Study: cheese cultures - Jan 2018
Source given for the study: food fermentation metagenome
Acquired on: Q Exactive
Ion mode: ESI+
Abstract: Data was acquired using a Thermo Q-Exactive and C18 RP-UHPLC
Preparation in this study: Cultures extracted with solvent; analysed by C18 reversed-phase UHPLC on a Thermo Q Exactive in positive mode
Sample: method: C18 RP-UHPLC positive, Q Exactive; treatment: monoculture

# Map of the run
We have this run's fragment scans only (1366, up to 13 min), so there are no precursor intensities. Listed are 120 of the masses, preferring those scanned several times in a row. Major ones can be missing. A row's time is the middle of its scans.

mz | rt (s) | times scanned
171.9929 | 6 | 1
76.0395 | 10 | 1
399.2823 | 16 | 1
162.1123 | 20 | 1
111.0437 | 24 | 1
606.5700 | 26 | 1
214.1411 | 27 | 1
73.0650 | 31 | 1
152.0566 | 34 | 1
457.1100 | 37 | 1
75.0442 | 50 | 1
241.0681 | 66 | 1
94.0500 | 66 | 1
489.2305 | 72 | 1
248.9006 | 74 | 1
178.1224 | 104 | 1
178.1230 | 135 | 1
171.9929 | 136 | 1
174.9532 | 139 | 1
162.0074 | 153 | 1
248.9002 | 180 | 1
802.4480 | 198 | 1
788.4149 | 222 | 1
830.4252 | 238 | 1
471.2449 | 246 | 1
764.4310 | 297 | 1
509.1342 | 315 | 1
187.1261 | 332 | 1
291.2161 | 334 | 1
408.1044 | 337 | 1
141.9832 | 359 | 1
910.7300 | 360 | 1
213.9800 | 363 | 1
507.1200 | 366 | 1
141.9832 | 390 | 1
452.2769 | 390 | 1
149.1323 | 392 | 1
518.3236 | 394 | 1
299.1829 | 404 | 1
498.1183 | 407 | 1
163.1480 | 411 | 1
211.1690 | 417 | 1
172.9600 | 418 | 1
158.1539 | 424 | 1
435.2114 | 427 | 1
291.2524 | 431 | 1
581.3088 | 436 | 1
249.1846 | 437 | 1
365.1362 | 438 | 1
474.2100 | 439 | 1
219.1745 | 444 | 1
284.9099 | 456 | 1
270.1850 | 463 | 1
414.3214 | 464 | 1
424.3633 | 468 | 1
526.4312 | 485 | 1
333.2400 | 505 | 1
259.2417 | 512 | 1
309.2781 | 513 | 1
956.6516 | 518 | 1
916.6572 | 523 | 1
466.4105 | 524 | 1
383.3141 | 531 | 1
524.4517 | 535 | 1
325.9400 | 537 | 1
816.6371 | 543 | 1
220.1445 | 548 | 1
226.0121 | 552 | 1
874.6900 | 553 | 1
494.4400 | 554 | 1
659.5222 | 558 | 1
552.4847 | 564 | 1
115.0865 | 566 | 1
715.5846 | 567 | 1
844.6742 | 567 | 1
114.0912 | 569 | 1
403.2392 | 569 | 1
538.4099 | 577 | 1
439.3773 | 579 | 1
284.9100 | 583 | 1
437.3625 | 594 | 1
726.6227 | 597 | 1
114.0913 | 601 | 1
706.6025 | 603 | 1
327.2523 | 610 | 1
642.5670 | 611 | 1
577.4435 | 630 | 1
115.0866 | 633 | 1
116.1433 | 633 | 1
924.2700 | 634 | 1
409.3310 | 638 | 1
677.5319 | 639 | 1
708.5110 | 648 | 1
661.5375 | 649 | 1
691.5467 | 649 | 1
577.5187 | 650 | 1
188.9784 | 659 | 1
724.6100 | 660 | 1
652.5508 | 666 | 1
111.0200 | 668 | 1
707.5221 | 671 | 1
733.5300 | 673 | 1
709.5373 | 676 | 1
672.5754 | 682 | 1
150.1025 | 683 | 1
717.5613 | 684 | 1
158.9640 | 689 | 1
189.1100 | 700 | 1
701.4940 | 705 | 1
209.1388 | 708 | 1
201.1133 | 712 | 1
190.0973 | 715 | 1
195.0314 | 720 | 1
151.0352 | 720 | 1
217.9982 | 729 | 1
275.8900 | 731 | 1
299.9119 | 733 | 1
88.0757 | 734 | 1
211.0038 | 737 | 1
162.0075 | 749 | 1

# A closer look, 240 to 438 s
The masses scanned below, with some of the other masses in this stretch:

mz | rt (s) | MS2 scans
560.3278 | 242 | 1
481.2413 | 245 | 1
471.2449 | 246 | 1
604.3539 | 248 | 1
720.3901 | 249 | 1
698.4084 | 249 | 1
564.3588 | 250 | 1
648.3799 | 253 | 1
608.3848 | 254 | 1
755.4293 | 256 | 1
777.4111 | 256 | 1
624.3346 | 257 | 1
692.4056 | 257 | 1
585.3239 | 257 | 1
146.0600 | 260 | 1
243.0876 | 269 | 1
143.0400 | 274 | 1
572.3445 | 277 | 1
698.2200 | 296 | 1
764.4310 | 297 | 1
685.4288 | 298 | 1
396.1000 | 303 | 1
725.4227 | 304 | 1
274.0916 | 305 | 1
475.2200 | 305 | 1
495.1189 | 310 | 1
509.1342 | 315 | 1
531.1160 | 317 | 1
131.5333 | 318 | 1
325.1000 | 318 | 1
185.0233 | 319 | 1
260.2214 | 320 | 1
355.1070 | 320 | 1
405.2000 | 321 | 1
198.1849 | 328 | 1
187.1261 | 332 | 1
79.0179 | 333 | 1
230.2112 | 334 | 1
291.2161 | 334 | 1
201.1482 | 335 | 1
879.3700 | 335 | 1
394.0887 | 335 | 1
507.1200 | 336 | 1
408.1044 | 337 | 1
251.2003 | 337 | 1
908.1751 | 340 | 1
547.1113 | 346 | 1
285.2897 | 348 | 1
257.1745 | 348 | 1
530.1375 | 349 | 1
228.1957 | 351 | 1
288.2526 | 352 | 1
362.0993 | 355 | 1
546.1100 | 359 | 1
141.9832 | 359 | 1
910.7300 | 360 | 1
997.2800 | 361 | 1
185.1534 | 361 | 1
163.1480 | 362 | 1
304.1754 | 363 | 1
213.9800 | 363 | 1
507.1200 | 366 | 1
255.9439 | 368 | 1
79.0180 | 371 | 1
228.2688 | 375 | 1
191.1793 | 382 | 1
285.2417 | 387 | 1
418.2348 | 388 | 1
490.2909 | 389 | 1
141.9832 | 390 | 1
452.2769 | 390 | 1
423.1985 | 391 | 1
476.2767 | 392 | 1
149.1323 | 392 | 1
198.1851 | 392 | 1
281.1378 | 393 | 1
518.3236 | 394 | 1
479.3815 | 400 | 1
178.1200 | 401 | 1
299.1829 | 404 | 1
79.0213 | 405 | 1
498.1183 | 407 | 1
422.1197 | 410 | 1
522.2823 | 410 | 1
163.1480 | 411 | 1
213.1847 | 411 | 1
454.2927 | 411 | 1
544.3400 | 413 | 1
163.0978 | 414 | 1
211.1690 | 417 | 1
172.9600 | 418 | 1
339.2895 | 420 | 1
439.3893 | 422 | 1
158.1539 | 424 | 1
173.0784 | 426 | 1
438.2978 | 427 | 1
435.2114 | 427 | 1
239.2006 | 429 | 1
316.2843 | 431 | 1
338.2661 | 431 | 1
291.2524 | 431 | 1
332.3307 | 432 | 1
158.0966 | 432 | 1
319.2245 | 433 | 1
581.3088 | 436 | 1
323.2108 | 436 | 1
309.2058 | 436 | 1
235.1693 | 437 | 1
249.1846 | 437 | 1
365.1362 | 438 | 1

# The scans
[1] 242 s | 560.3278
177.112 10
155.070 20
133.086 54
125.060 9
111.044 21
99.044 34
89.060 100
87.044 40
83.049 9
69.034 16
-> C24H50NO13+; most likely C24H46O13 as [M+NH4]+. No structure assigned. (p = 0.98).
Assigned peaks: 69.034 = C4H5O+; 83.049 = C5H7O+; 87.044 = C4H7O2+; 89.060 = C4H9O2+; 99.044 = C5H7O2+; 111.044 = C6H7O2+; 125.060 = C7H9O2+; 133.086 = C6H13O3+; 155.070 = C8H11O3+; 177.112 = C8H17O4+

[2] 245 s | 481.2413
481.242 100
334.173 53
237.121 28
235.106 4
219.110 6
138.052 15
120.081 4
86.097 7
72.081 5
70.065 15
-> C24H34N4NaO5+; most likely C24H34N4O5 as [M+Na]+. No structure assigned. (p = 0.95).
Assigned peaks: 70.065 = C4H8N+; 72.081 = C4H10N+; 86.097 = C5H12N+; 120.081 = C8H10N+; 138.052 = C5H9NNaO2+; 219.110 = C10H16N2NaO2+; 235.106 = C10H16N2NaO3+; 237.121 = C10H18N2NaO3+; 334.173 = C15H25N3NaO4+; 481.242 = C24H34N4NaO5+ (precursor)
Candidates for C24H34N4O5 [M+Na]+, with the chance of each: CC(C)C(N)C(=O)N1CCCC1C(=O)N1CCCC1C(=O)NC(Cc1ccccc1)C(=O)O (in silico): 22%; other: 78%

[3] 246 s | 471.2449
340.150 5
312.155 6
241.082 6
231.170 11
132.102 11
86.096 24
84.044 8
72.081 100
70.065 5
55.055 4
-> Ion formula C21H35N4O8+; adduct and structure open. (p = 1.00).
Assigned peaks: 70.065 = C4H8N+; 72.081 = C4H10N+; 84.044 = C4H6NO+; 86.096 = C5H12N+; 132.102 = C6H14NO2+; 231.170 = C11H23N2O3+; 241.082 = C10H13N2O5+; 312.155 = C14H22N3O5+; 340.150 = C15H22N3O6+

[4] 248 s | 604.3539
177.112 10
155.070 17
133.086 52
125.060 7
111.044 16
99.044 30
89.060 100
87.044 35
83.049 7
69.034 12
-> C26H54NO14+; most likely C26H50O14 as [M+NH4]+. No structure assigned. (p = 0.96).
Assigned peaks: 69.034 = C4H5O+; 83.049 = C5H7O+; 87.044 = C4H7O2+; 89.060 = C4H9O2+; 99.044 = C5H7O2+; 111.044 = C6H7O2+; 125.060 = C7H9O2+; 133.086 = C6H13O3+; 155.070 = C8H11O3+; 177.112 = C8H17O4+

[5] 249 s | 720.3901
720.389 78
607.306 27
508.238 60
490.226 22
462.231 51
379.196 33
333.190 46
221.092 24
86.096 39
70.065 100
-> C32H55N7NaO10+; most likely C32H55N7O10 as [M+Na]+. No structure assigned. (p = 0.96).
Assigned peaks: 70.065 = C4H8N+; 86.096 = C5H12N+; 221.092 = C11H13N2O3+; 720.389 = C32H55N7NaO10+ (precursor)

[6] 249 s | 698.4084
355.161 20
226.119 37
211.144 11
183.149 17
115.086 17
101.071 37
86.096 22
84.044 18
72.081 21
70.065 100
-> Appears at about the same time as scan 5, and together they fit one molecule, C32H55N7O10, as [M+Na]+ there and [M+H]+ here. That would make the ion C32H56N7O10+.
Assigned peaks: 70.065 = C4H8N+; 72.081 = C4H10N+; 84.044 = C4H6NO+; 86.096 = C5H12N+; 101.071 = C4H9N2O+; 115.086 = C5H11N2O+; 183.149 = C10H19N2O+; 211.144 = C11H19N2O2+; 226.119 = C10H16N3O3+

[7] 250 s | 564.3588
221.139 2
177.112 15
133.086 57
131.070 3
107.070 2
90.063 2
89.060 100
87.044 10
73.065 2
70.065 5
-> Ion formula C24H54NO13+; adduct and structure open. (p = 1.00).
Assigned peaks: 87.044 = C4H7O2+; 89.060 = C4H9O2+; 133.086 = C6H13O3+; 177.112 = C8H17O4+

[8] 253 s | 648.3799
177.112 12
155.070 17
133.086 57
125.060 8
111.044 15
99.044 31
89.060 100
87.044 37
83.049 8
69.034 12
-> C28H58NO15+; most likely C28H54O15 as [M+NH4]+. No structure assigned. (p = 0.96).
Assigned peaks: 69.034 = C4H5O+; 83.049 = C5H7O+; 87.044 = C4H7O2+; 89.060 = C4H9O2+; 99.044 = C5H7O2+; 111.044 = C6H7O2+; 125.060 = C7H9O2+; 133.086 = C6H13O3+; 155.070 = C8H11O3+; 177.112 = C8H17O4+
Candidates for C28H54O15 [M+NH4]+, with the chance of each: OCCOCCOCCOCCOCCOCCOC1COC2C(OCCOCCOCCOCCOCCO)COC12 (in silico): 14%; other: 86%

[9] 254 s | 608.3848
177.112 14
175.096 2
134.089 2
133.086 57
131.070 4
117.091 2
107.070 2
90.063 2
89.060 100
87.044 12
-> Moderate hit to HO-PEG13-OH, OCCOCCOCCOCCOCCOCCOCCOCCOCCOCCOCCOCCOCCO; C26H54O14 as [M+NH4]+. The formula is firmer than the structure.
Assigned peaks: 87.044 = C4H7O2+; 89.060 = C4H9O2+; 117.091 = C6H13O2+; 133.086 = C6H13O3+; 177.112 = C8H17O4+

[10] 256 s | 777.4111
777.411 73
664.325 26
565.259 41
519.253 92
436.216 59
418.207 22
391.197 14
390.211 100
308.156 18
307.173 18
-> C34H58N8NaO11+; most likely C34H58N8O11 as [M+Na]+. No structure assigned. (p = 0.93).
Assigned peaks: 308.156 = C10H22N5O6+; 664.325 = C28H47N7NaO10+; 777.411 = C34H58N8NaO11+ (precursor)

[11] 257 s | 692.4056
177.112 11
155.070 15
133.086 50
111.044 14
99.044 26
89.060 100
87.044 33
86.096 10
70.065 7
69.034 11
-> C30H62NO16+; most likely C30H58O16 as [M+NH4]+. No structure assigned. (p = 0.96).
Assigned peaks: 69.034 = C4H5O+; 87.044 = C4H7O2+; 89.060 = C4H9O2+; 99.044 = C5H7O2+; 111.044 = C6H7O2+; 133.086 = C6H13O3+; 155.070 = C8H11O3+; 177.112 = C8H17O4+

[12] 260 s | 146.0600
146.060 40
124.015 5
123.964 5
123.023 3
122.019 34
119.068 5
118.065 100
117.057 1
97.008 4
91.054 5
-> Ion formula C9H8NO+; adduct and structure open. (p = 1.00). Class: Indoles and derivatives.
Assigned peaks: 91.054 = C7H7+ loss of C2HNO; 118.065 = C8H8N+ loss of CO; 146.060 = C9H8NO+ (precursor)

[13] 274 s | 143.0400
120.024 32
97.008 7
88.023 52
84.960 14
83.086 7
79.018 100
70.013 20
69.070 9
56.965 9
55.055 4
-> Low-mass fragments fit 69.070 C5H9+. No confident formula. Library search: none.

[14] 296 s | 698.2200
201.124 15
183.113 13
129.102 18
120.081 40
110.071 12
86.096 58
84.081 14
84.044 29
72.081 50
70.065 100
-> Low-mass fragments fit 129.102 C6H13N2O+, 120.081 C8H10N+, 110.071 C5H8N3+, 86.096 C5H12N+, 84.081 C5H10N+, 84.044 C4H6NO+, 72.081 C4H10N+, 70.065 C4H8N+. No confident formula. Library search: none.

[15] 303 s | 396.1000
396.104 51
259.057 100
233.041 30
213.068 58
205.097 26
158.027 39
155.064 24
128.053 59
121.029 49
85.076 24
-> Low-mass fragments fit 85.076 C4H9N2+. Ranked ion formulas (unconfirmed): C18H17F3N3O2S+ 0.22. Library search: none.

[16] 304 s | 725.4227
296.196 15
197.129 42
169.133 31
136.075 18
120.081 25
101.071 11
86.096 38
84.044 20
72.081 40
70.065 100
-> C33H57N8O10+; most likely C33H56N8O10 as [M+H]+. No structure assigned. (p = 0.86).
Assigned peaks: 70.065 = C4H8N+; 72.081 = C4H10N+; 84.044 = C4H6NO+; 86.096 = C5H12N+; 101.071 = C4H9N2O+; 120.081 = C8H10N+; 136.075 = C8H10NO+; 169.133 = C9H17N2O+; 197.129 = C10H17N2O2+; 296.196 = C15H26N3O3+

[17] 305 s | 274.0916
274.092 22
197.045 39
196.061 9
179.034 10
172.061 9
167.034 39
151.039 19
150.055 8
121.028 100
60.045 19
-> Ion formula C11H16NO7+; adduct and structure open. (p = 1.00).
Assigned peaks: 60.045 = C2H6NO+; 121.028 = C7H5O2+; 150.055 = C8H8NO2+; 151.039 = C8H7O3+; 167.034 = C8H7O4+; 172.061 = C7H10NO4+; 179.034 = C9H7O4+; 196.061 = C9H10NO4+ loss of C2H6O3; 197.045 = C9H9O5+ loss of C2H7NO2; 274.092 = C11H16NO7+ (precursor)

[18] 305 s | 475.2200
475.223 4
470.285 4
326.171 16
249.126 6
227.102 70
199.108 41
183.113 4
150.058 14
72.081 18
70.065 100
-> C20H35N4O7S+; most likely C20H34N4O7S as [M+H]+. No structure assigned. (p = 0.98). Class: Polypeptides.
Assigned peaks: 70.065 = C4H8N+; 72.081 = C4H10N+; 150.058 = C5H12NO2S+; 199.108 = C9H15N2O3+; 227.102 = C10H15N2O4+; 326.171 = C15H24N3O5+; 475.223 = C20H35N4O7S+ (precursor)
Candidates for C20H34N4O7S [M+H]+, with the chance of each: CSCCC(NC(=O)C(NC(=O)C(CCC(=O)O)NC(=O)C1CCCN1)C(C)C)C(=O)O (in silico): 21%; other: 79%

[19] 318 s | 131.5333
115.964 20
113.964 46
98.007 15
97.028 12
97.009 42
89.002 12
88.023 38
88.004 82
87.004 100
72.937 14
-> No confident formula. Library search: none.

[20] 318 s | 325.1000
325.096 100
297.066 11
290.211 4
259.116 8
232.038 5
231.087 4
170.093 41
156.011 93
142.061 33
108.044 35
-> Low-mass fragments fit 142.061 C5H8N3O2+, 108.044 C6H6NO+. No confident formula. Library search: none.

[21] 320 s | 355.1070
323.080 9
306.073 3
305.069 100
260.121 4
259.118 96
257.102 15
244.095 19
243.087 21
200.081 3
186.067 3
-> C14H19N4O5S+; most likely C14H18N4O5S as [M+H]+. No structure assigned. (p = 0.97).
Assigned peaks: 243.087 = C12H11N4O2+; 244.095 = C12H12N4O2+•; 257.102 = C13H13N4O2+; 259.118 = C13H15N4O2+ loss of CH4O3S; 305.069 = C13H13N4O3S+; 323.080 = C13H15N4O4S+ loss of CH4O

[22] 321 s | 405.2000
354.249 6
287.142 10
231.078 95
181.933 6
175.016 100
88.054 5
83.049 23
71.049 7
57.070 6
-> Low-mass fragments fit 83.049 C5H7O+, 71.049 C4H7O+, 57.070 C4H9+. No confident formula. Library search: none.

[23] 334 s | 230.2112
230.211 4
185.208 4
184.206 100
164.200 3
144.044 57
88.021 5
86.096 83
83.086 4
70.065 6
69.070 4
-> C13H28NO2+; most likely C13H27NO2 as [M+H]+. No structure assigned. (p = 0.99).
Assigned peaks: 69.070 = C5H9+; 70.065 = C4H8N+; 83.086 = C6H11+; 86.096 = C5H12N+; 184.206 = C12H26N+ loss of CH2O2; 230.211 = C13H28NO2+ (precursor)
Candidates for C13H27NO2 [M+H]+, with the chance of each: 2-amino-tridecanoic acid, CCCCCCCCCCCC(N)C(=O)O: 19%; CCCCCCCNC(C(=O)O)C(C)CC: 15%; other: 66%

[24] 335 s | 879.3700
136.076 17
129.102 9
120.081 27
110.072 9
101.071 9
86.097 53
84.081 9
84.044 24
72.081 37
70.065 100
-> Low-mass fragments fit 136.076 C8H10NO+, 129.102 C6H13N2O+, 120.081 C8H10N+, 101.071 C4H9N2O+, 86.097 C5H12N+, 84.081 C5H10N+, 84.044 C4H6NO+, 72.081 C4H10N+, 70.065 C4H8N+. No confident formula. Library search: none.

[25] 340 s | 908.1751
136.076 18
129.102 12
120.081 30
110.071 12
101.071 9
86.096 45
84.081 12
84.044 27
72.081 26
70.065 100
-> Low-mass fragments fit 136.076 C8H10NO+, 129.102 C6H13N2O+, 120.081 C8H10N+, 110.071 C5H8N3+, 101.071 C4H9N2O+, 86.096 C5H12N+, 84.081 C5H10N+, 84.044 C4H6NO+, 72.081 C4H10N+, 70.065 C4H8N+. No confident formula. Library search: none.

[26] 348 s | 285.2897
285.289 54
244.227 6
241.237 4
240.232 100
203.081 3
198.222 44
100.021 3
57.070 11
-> Ion formula C17H37N2O+; adduct and structure open. (p = 0.99).
Assigned peaks: 57.070 = C4H9+; 198.222 = C13H28N+ loss of C4H9NO; 240.232 = C15H30NO+ loss of C2H7N; 285.289 = C17H37N2O+ (precursor)
Candidates for C17H36N2O [M+H]+, with the chance of each: N-[3-(Dimethylamino)propyl]dodecanamide, CCCCCCCCCCCC(=O)NCCCN(C)C: 30%; N-[2-(dimethylamino)ethyl]tridecanamide, CCCCCCCCCCCCC(=O)NCCN(C)C: 5%; other: 65%

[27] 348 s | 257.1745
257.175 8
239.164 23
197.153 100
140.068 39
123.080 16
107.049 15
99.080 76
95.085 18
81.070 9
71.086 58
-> Ion formula C14H25O4+; adduct and structure open. (p = 0.99).
Assigned peaks: 71.086 = C5H11+; 81.070 = C6H9+; 95.085 = C7H11+; 99.080 = C6H11O+; 107.049 = C7H7O+; 123.080 = C8H11O+; 197.153 = C12H21O2+ loss of C2H4O2; 239.164 = C14H23O3+ loss of H2O; 257.175 = C14H25O4+ (precursor)

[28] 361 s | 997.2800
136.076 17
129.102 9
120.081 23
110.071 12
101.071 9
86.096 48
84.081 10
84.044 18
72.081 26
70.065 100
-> Low-mass fragments fit 136.076 C8H10NO+, 129.102 C6H13N2O+, 120.081 C8H10N+, 110.071 C5H8N3+, 101.071 C4H9N2O+, 86.096 C5H12N+, 84.081 C5H10N+, 84.044 C4H6NO+, 72.081 C4H10N+, 70.065 C4H8N+. No confident formula. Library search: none.

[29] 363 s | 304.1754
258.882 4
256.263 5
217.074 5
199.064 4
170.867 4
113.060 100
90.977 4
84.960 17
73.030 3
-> [M+NH4]+ of C14H22O6, probably C=C(C)C(=O)OCCOCCOCCOC(=O)C(=C)C. (p = 0.70).
Assigned peaks: 113.060 = C6H9O2+ from *CCOC(=O)C(=C)C
Candidates for C14H22O6 [M+NH4]+, with the chance of each: C=C(C)C(=O)OCCOCCOCCOC(=O)C(=C)C: 70%; other: 30%

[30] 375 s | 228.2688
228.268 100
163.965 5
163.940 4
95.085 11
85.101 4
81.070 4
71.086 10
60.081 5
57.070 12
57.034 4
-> Ion formula C15H34N+; adduct and structure open.

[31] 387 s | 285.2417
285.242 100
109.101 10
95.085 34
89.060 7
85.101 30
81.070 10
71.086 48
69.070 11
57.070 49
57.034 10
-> Ion formula C17H33O3+; adduct and structure open. (p = 1.00).
Assigned peaks: 57.034 = C3H5O+; 57.070 = C4H9+; 69.070 = C5H9+; 71.086 = C5H11+; 81.070 = C6H9+; 85.101 = C6H13+; 95.085 = C7H11+; 109.101 = C8H13+; 285.242 = C17H33O3+ (precursor)

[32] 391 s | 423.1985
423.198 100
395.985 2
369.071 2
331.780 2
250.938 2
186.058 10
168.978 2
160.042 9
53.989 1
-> Ion formula C20H32NaO8+; adduct and structure open. Another ion of the same compound would help confirm this.

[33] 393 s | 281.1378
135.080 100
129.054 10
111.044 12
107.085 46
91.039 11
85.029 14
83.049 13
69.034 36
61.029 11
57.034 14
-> Ion formula C15H21O5+; adduct and structure open. (p = 1.00).
Assigned peaks: 57.034 = C3H5O+; 61.029 = C2H5O2+; 69.034 = C4H5O+; 83.049 = C5H7O+; 85.029 = C4H5O2+; 91.039 = C3H7O3+; 107.085 = C8H11+; 111.044 = C6H7O2+; 129.054 = C6H9O3+; 135.080 = C9H11O+
Candidates for C15H22O6 [M+H-H2O]+, with the chance of each: Cc1ccc(C2OC(CO)C(O)C(C(O)CO)O2)cc1C: 27%; Cc1ccc(C2OCC(O)C(C(O)C(O)CO)O2)cc1C: 9%; Cc1ccc(C2OCC(O)C(C(O)C(O)CO)O2)c(C)c1: 7%; other: 57%

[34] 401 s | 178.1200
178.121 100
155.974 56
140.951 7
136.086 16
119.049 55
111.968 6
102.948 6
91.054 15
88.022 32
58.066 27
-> C11H16NO+; most likely C11H15NO as [M+H]+. No structure assigned.

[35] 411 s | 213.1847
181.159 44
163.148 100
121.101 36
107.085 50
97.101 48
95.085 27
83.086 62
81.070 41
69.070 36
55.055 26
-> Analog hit: 12-Hydroxy lauric acid | O=C(O)CCCCCCCCCCCO | [M+H-H2O]+ | delta +14.0157 | +CH2. That gives C13H25O2+. Likely change: one more CH2 (methylated form or homolog).
Assigned peaks: 55.055 = C4H7+; 69.070 = C5H9+; 81.070 = C6H9+; 83.086 = C6H11+; 95.085 = C7H11+; 97.101 = C7H13+; 107.085 = C8H11+; 163.148 = C12H19+; 181.159 = C12H21O+ loss of CH4O

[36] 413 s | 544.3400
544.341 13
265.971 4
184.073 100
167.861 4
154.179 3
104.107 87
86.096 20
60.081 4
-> [M+H]+ of LPC 20:4, C28H50NO7P (rule-based lipid annotation). The chain is known only by its carbons and double bonds.
Assigned peaks: 60.081 = C3H10N+; 86.096 = C5H12N+; 104.107 = C5H14NO+; 184.073 = C5H15NO4P+; 544.341 = C28H51NO7P+ (precursor)

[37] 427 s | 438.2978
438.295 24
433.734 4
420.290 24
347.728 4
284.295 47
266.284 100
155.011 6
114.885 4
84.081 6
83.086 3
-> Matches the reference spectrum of LPE O-16:1: C21H44NO6P, ion [M+H]+. Double-bond position and branching are not determined.
Assigned peaks: 83.086 = C6H11+; 84.081 = C5H10N+; 155.011 = C3H8O5P+; 266.284 = C18H36N+; 284.295 = C18H38NO+; 438.295 = C21H45NO6P+ (precursor)

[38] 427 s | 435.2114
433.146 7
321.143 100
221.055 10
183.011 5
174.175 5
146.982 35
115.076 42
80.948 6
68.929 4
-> C18H37NaO8P+; most likely C18H37O8P as [M+Na]+. No structure assigned. (p = 0.97).
Assigned peaks: 115.076 = C6H11O2+; 146.982 = C2H5NaO4P+; 221.055 = C6H15NaO5P+; 321.143 = C12H27NaO6P+
Candidates for C18H37O8P [M+Na]+, with the chance of each: bis(2-butoxyethyl) 2-(4-oxobutoxy)ethyl phosphate, CCCCOCCOP(=O)(OCCOCCCC)OCCOCCCC=O: 11%; CCCCOCCOP(=O)(OCCOCCCC)OCCOC(=O)CCC (in silico): 8%; CCCCOCCOP(=O)(OCCOCCCC)OCCOC(=O)C(C)C (in silico): 3%; other: 78%

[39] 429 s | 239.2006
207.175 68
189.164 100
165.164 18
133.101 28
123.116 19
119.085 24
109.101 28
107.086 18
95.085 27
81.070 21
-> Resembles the [M+H]+ spectrum of FA 14:1 methyl ester (m/z 241.2162); the precursor differs by -H2. Formula C15H26O2, [M+H]+. Probably two fewer hydrogens (one more ring or double bond); the site is not known. The scaffold is a hypothesis.
Assigned peaks: 81.070 = C6H9+; 95.085 = C7H11+; 107.086 = C8H11+; 109.101 = C8H13+; 119.085 = C9H11+; 123.116 = C9H15+; 165.164 = C12H21+ loss of C3H6O2; 189.164 = C14H21+; 207.175 = C14H23O+ loss of CH4O

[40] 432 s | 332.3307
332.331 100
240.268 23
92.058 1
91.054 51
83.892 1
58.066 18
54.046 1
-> Ion formula C23H42N+; adduct and structure open. (p = 1.00).
Assigned peaks: 58.066 = C3H8N+; 91.054 = C7H7+; 240.268 = C16H34N+ loss of C7H8; 332.331 = C23H42N+ (precursor)

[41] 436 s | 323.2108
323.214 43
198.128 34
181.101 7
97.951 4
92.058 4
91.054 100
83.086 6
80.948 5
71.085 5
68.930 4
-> C21H27N2O+; most likely C21H26N2O as [M+H]+. No structure assigned. (p = 0.98).
Assigned peaks: 71.085 = C5H11+; 83.086 = C6H11+; 91.054 = C7H7+; 181.101 = C14H13+; 198.128 = C14H16N+; 323.214 = C21H27N2O+ (precursor)
Candidates for C21H26N2O [M+H]+, with the chance of each: 3-Cyclohexyl-1,1-dibenzylurea, O=C(NC1CCCCC1)N(Cc1ccccc1)Cc1ccccc1: 35%; other: 65%

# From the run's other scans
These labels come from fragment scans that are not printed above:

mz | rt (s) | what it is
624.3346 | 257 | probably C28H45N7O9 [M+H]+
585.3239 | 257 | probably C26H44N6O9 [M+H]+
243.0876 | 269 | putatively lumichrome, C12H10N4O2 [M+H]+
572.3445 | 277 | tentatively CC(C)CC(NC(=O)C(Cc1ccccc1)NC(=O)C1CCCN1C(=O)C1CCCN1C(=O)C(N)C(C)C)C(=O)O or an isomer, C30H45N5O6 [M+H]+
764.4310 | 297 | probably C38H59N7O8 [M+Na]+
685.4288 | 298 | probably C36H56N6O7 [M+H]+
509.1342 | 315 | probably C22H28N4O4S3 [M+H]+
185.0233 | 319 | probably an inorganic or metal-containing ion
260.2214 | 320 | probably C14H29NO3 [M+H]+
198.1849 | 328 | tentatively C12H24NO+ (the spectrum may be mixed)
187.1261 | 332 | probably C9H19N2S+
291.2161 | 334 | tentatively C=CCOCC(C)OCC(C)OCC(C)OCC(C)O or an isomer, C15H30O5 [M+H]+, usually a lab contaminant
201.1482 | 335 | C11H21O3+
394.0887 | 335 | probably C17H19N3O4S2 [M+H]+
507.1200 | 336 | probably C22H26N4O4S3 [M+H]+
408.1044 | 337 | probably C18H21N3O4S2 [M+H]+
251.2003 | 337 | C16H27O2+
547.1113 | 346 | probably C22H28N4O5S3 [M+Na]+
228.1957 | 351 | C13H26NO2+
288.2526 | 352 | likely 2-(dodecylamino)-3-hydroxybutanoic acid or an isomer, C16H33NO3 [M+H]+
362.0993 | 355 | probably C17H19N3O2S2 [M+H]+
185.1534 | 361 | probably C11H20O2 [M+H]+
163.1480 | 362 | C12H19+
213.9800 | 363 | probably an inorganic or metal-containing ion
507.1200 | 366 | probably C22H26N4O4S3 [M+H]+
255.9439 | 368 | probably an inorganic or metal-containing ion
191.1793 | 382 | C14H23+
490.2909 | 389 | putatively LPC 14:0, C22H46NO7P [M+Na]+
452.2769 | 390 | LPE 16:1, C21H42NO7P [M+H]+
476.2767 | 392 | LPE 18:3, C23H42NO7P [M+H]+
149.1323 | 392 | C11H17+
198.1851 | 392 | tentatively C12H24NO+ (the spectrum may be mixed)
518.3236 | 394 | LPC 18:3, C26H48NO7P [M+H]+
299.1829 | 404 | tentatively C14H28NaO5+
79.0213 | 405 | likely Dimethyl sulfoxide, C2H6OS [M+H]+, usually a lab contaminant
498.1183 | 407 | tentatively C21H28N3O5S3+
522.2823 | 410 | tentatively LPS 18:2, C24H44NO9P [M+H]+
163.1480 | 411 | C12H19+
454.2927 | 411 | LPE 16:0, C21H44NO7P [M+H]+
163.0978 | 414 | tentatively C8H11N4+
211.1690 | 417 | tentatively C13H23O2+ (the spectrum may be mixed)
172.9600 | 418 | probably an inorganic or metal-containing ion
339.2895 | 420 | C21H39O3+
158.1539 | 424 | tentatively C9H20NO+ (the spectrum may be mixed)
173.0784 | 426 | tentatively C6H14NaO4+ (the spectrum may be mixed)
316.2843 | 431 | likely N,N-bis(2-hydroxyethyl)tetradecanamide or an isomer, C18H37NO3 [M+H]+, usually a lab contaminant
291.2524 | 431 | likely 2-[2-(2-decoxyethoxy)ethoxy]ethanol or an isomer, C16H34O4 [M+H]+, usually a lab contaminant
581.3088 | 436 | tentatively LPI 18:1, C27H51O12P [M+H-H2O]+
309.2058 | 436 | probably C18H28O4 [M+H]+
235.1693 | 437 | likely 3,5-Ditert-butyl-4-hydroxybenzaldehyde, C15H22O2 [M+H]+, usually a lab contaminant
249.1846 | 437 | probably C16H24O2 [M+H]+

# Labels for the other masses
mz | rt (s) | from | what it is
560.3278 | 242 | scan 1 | probably C24H46O13 [M+NH4]+, in a PEG-type series, so probably a contaminant
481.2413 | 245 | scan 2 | probably C24H34N4O5 [M+Na]+
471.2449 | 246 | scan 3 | C21H35N4O8+
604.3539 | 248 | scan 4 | probably C26H50O14 [M+NH4]+, in a PEG-type series, so probably a contaminant
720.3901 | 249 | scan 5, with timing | probably [M+Na]+ of the molecule that gives 698.4084 (C32H55N7O10)
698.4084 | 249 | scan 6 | probably C32H55N7O10 [M+H]+
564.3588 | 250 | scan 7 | C24H54NO13+
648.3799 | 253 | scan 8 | probably C28H54O15 [M+NH4]+, in a PEG-type series, so probably a contaminant
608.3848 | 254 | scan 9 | tentatively HO-PEG13-OH or an isomer, C26H54O14 [M+NH4]+, usually a lab contaminant
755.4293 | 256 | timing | probably [M+H]+ of the molecule that gives 777.4111 (C34H58N8O11)
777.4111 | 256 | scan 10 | probably C34H58N8O11 [M+Na]+
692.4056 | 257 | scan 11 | probably C30H58O16 [M+NH4]+, in a PEG-type series, so probably a contaminant
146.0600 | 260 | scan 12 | C9H8NO+
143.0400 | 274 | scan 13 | no label
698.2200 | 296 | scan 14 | no label
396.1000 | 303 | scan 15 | no label
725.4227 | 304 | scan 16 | probably C33H56N8O10 [M+H]+
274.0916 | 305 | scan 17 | C11H16NO7+
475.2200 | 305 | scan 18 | probably C20H34N4O7S [M+H]+
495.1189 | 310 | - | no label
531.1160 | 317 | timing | probably [M+Na]+ of the molecule that gives 509.1342 (C22H28N4O4S3)
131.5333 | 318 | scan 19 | no label
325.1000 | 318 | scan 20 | no label
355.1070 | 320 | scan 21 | probably C14H18N4O5S [M+H]+
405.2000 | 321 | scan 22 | no label
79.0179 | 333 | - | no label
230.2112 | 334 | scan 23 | probably C13H27NO2 [M+H]+
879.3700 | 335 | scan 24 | no label
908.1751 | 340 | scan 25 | no label
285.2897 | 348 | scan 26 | C17H37N2O+
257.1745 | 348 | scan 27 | C14H25O4+
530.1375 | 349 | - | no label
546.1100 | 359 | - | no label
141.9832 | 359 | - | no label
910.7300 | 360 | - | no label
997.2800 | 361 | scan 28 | no label
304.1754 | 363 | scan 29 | likely C=C(C)C(=O)OCCOCCOCCOC(=O)C(=C)C, C14H22O6 [M+NH4]+, usually a lab contaminant
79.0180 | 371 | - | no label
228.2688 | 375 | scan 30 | probably C15H34N+
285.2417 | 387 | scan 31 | C17H33O3+
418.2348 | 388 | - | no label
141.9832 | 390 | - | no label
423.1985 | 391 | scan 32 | probably C20H32NaO8+
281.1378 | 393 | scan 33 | C15H21O5+
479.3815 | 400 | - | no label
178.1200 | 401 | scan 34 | probably C11H15NO [M+H]+
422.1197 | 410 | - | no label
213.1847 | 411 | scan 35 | C13H25O2+
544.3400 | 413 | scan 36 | LPC 20:4, C28H50NO7P [M+H]+
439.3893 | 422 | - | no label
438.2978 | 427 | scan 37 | putatively LPE O-16:1, C21H44NO6P [M+H]+
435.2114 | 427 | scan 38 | probably C18H37O8P [M+Na]+
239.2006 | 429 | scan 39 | probably C15H26O2 [M+H]+
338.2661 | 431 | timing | probably [M+Na]+ of the molecule that gives 316.2843 (likely N,N-bis(2-hydroxyethyl)tetradecanamide or an isomer), usually a lab contaminant
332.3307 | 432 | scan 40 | C23H42N+
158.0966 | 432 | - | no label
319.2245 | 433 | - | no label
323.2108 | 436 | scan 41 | probably C21H26N2O [M+H]+
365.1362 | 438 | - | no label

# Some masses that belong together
- At 249 s, 2 masses probably come from one molecule, C32H55N7O10: 698.4084 [M+H]+ and 720.3901 [M+Na]+.
- At 256 s, 2 masses probably come from one molecule, C34H58N8O11: 777.4111 [M+Na]+ and 755.4293 [M+H]+.
- At 315 s, 2 masses probably come from one molecule, C22H28N4O4S3: 509.1342 [M+H]+ and 531.1160 [M+Na]+.
- At 431 s, 2 masses probably come from one molecule, likely N,N-bis(2-hydroxyethyl)tetradecanamide or an isomer (C18H37NO3), usually a lab contaminant: 316.2843 [M+H]+ and 338.2661 [M+Na]+.